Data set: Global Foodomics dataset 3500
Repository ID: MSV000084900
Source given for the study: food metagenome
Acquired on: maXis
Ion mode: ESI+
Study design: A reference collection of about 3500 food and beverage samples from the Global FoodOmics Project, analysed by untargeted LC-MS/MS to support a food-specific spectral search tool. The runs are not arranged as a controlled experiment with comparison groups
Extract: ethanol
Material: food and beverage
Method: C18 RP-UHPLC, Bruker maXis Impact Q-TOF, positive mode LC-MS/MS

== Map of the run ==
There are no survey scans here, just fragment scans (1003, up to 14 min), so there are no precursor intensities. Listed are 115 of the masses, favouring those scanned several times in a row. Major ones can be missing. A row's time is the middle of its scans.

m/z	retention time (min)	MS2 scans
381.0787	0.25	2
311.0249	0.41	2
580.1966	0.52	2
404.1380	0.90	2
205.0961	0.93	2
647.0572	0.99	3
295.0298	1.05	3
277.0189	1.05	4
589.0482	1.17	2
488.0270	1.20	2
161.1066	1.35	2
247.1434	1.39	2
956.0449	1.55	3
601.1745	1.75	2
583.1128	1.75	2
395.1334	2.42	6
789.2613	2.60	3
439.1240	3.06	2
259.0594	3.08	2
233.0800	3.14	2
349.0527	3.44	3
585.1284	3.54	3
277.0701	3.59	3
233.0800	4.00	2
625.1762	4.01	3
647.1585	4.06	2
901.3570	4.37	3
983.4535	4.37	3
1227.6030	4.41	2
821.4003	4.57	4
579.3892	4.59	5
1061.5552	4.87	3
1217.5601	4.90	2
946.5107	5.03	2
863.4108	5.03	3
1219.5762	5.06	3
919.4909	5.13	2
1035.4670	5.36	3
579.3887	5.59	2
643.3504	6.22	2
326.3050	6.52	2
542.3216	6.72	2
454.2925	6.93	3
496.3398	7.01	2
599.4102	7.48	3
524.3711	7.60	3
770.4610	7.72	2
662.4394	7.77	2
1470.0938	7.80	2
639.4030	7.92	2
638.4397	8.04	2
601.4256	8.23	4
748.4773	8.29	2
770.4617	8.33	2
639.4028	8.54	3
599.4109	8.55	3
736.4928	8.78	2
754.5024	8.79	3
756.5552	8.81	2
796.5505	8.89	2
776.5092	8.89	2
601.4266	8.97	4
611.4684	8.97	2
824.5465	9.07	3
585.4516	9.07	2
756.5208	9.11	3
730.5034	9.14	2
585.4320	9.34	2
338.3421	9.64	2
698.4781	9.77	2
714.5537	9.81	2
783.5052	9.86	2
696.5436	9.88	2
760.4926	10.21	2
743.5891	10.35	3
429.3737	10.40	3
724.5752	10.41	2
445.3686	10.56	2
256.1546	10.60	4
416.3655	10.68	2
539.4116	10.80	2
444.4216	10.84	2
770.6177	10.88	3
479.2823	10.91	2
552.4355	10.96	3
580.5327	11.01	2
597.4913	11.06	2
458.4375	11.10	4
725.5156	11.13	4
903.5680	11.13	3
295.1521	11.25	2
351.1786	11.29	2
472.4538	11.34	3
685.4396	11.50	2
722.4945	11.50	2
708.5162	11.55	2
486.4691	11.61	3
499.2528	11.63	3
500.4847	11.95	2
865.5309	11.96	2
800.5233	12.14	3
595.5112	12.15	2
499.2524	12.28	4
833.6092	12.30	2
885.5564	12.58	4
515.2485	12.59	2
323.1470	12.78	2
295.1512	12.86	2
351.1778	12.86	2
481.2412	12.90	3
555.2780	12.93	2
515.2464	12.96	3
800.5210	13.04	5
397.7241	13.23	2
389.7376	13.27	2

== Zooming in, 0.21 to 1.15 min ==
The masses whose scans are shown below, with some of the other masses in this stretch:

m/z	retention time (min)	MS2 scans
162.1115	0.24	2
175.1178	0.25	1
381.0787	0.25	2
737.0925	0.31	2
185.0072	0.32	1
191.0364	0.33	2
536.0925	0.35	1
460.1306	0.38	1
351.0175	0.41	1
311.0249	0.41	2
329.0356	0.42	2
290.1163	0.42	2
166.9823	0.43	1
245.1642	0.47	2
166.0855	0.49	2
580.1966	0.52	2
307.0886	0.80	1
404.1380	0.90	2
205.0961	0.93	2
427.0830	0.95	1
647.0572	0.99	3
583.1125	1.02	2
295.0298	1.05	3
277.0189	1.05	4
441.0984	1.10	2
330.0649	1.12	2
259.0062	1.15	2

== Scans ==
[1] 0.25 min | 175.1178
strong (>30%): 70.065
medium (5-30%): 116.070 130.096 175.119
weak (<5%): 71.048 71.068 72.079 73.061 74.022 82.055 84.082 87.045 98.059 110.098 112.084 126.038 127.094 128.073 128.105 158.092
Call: Composition C6H15N4O2+; not identified further.
Peak formulas, by exact mass:
- 175.119: C6H15N4O2+ (precursor)
- 130.096: C5H12N3O+ loss of CH3NO
- 116.070: C5H10NO2+ loss of CH5N3
- 98.059: C5H8NO+ loss of CH7N3O
- 87.045: C4H7O2+ loss of C2H8N4
- 70.065: C4H8N+

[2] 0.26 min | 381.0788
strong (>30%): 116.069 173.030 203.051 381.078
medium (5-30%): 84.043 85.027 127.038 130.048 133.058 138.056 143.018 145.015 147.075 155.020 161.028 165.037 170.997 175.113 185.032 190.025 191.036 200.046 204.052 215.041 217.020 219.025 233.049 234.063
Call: Ion formula probably C15H18NaO10+. This scan alone may not settle the call.
Peak formulas, by exact mass:
- 381.078: C15H18NaO10+ (precursor)
- 219.025: C9H8NaO5+
- 215.041: C5H11O9+
- 203.051: C6H12NaO6+

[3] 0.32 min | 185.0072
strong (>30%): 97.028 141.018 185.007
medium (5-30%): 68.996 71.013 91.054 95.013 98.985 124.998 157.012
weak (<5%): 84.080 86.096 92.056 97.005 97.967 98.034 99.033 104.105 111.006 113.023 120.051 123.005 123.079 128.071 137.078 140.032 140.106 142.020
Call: Tentatively Chelidonic acid, O=C(O)c1cc(=O)cc(C(=O)O)o1 (C7H4O6, [M+H]+).
Peak formulas, by exact mass:
- 185.007: C7H5O6+ (precursor)
- 157.012: C6H5O5+ loss of CO
- 141.018: C6H5O4+ loss of CO2
- 97.028: C5H5O2+ loss of C2O4
- 95.013: C5H3O2+ loss of C2H2O4
- 71.013: C3H3O2+
- 68.996: C3HO2+
Ranked candidates for C7H4O6 [M+H]+:
- 0.68 Chelidonic acid, O=C(O)c1cc(=O)cc(C(=O)O)o1
- 0.21 4-oxopyran-2,3-dicarboxylic acid, O=C(O)c1occc(=O)c1C(=O)O
- 0.11 something else

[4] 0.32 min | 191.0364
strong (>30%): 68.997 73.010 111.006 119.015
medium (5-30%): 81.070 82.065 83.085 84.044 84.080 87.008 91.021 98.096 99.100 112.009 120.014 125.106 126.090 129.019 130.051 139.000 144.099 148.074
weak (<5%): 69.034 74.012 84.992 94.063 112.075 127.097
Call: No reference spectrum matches. Formula: undetermined. Low-mass fragments fit 87.008 C3H3O3+, 83.085 C6H11+.

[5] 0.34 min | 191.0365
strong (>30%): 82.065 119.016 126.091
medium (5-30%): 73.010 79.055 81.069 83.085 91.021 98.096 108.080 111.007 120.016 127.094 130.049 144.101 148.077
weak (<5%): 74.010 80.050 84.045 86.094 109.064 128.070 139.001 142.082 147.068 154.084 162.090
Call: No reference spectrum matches. Formula: undetermined. Low-mass fragments fit 83.085 C6H11+, 79.055 C6H7+.

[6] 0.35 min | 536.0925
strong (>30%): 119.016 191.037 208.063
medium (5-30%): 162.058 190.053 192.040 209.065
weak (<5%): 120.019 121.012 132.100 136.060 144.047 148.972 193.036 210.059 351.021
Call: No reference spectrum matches. Tentative formulas, best first: C16H26NO17S+ 0.33.

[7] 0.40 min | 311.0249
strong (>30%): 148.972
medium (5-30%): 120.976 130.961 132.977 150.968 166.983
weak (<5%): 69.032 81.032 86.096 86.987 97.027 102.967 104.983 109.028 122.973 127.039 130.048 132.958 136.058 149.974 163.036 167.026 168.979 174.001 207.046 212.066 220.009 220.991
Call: Reads as inorganic or metal-containing ion.

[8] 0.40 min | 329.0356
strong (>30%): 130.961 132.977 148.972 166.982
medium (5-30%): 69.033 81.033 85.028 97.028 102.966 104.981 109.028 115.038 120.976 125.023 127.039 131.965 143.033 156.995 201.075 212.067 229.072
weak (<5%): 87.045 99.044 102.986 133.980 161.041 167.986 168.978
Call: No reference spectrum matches. Tentative formulas, best first: C10H17O8S2+ 0.10. Losses from the precursor: C6H10O5 to 166.982, C6H12O6 to 148.972. Low-mass fragments fit 85.028 C4H5O2+.

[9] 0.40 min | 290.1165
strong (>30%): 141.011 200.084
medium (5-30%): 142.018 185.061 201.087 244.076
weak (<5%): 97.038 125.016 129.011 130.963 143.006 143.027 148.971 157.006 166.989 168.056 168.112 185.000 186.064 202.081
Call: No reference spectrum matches. Tentative formulas, best first: C11H20N3O4S+ 0.19.

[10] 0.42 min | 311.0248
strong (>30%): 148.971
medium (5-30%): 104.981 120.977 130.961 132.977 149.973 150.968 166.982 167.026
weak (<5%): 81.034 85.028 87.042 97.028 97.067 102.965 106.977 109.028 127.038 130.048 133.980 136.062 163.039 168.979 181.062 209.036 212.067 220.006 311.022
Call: Reads as inorganic or metal-containing ion.

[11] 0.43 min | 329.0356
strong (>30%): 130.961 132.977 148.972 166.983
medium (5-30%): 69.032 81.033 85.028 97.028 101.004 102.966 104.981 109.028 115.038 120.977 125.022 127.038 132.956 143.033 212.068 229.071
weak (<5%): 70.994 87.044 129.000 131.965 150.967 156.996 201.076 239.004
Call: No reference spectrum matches. Tentative formulas, best first: C10H17O8S2+ 0.08. Losses from the precursor: C6H10O5 to 166.983, C6H12O6 to 148.972. Low-mass fragments fit 85.028 C4H5O2+.

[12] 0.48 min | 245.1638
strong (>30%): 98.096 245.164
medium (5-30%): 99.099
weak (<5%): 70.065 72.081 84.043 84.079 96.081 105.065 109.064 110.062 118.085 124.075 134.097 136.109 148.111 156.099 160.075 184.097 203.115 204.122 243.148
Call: Ion C15H21N2O+, likely [M+H]+ of C15H20N2O; structure open.
Peak formulas, by exact mass:
- 245.164: C15H21N2O+ (precursor)
- 148.111: C10H14N+ loss of C5H7NO
- 124.075: C7H10NO+
- 98.096: C6H12N+
- 96.081: C6H10N+
- 84.043: C4H6NO+
Ranked candidates for C15H20N2O [M+H]+:
- 0.14 Rhombifoline, C=CCCN1CC2CC(C1)c1cccc(=O)n1C2
- 0.13 Thermopsine, O=c1cccc2n1CC1CC2CN2CCCCC12
- 0.73 something else

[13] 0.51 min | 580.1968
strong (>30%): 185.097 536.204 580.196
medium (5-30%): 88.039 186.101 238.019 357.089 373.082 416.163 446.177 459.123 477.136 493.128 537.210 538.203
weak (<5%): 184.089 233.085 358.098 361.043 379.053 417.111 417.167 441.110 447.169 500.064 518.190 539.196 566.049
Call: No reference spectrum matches. Tentative formulas, best first: C22H34N3O15+ 0.10. Losses from the precursor: CO2 to 536.204. Low-mass fragments fit 88.039 C3H6NO2+.

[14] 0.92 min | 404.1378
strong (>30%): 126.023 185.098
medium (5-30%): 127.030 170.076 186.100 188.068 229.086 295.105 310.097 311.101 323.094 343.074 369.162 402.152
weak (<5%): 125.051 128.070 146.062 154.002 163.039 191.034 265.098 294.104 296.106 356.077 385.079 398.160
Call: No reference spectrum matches. Formula: undetermined.

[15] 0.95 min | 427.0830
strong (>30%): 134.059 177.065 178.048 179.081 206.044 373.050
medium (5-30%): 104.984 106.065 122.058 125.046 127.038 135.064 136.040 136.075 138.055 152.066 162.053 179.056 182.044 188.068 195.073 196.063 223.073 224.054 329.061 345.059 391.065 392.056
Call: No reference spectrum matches. Tentative formulas, best first: C14H23N2O9S2+ 0.11. Losses from the precursor: 3 H2O to 373.050. Low-mass fragments fit 106.065 C7H8N+.

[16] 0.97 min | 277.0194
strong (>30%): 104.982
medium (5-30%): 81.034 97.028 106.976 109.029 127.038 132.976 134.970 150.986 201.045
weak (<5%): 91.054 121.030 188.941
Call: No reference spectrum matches. Tentative formulas, best first: C6H11N2NaO7P+ 0.09.

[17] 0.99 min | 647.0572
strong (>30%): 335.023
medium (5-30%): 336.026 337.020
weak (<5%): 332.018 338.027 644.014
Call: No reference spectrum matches. Tentative formulas, best first: C20H23O24+ 0.18.

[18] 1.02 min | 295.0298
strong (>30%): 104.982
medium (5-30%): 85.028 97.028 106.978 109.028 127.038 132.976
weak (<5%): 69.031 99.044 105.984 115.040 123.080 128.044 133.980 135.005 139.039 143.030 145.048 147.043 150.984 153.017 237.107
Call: Ion formula probably C10H15O6S2+. This scan alone may not settle the call.
Peak formulas, by exact mass:
- 127.038: C6H7O3+
- 109.028: C6H5O2+
- 106.978: C2H3O3S+
- 97.028: C5H5O2+
- 85.028: C4H5O2+

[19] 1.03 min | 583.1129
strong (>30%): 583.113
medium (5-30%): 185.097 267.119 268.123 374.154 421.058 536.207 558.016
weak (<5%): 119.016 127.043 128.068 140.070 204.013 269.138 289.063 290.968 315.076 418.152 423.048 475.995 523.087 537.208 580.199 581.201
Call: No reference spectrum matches. Formula: undetermined. Losses from the precursor: C2H4O2 to 523.087, C6H10O5 to 421.058.

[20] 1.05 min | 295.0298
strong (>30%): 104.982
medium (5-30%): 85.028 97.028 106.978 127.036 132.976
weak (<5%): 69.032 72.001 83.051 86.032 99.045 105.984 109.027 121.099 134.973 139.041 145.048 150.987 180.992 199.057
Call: Ion formula probably C10H15O6S2+. This scan alone may not settle the call.
Peak formulas, by exact mass:
- 106.978: C2H3O3S+
- 97.028: C5H5O2+
- 85.028: C4H5O2+

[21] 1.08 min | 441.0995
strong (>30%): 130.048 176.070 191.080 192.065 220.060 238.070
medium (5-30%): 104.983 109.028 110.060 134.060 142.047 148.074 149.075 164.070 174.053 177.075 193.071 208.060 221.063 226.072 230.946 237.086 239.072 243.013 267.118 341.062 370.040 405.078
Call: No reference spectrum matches. Tentative formulas, best first: C15H25N2O9S2+ 0.16. Losses from the precursor: 2 H2O to 405.078.

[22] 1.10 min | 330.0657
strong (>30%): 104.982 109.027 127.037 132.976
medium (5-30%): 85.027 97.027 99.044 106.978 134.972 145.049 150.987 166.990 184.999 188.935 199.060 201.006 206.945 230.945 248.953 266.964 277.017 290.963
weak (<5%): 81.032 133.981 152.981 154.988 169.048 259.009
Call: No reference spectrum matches. Tentative formulas, best first: C13H16NO7S+ 0.34.

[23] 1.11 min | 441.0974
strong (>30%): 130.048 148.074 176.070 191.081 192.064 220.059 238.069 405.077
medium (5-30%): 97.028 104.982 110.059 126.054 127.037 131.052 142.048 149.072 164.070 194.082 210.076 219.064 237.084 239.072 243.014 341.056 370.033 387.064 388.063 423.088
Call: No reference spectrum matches. Formula: undetermined. Losses from the precursor: H2O to 423.088, 2 H2O to 405.077, 3 H2O to 387.064.

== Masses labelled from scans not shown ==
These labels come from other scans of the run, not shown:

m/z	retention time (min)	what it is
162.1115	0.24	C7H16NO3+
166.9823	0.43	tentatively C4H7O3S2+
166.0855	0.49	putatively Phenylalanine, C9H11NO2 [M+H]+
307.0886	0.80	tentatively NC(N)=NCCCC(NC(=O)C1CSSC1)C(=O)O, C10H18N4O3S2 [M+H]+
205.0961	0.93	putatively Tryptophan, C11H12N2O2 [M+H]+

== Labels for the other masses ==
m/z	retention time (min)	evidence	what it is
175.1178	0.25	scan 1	C6H15N4O2+
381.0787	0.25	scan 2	tentatively C15H18NaO10+
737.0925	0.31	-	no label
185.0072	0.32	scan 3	tentatively Chelidonic acid, C7H4O6 [M+H]+
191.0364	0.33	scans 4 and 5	no label
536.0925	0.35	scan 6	no label
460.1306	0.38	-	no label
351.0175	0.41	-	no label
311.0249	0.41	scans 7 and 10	probably an inorganic or metal-containing ion
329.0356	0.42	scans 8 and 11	no label
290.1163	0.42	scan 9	no label
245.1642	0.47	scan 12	probably C15H20N2O [M+H]+
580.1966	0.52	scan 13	no label
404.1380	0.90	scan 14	no label
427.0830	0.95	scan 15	no label
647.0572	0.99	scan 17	no label
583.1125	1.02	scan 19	no label
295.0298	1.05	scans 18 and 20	tentatively C10H15O6S2+
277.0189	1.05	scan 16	no label
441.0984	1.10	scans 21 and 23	no label
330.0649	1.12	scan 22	no label
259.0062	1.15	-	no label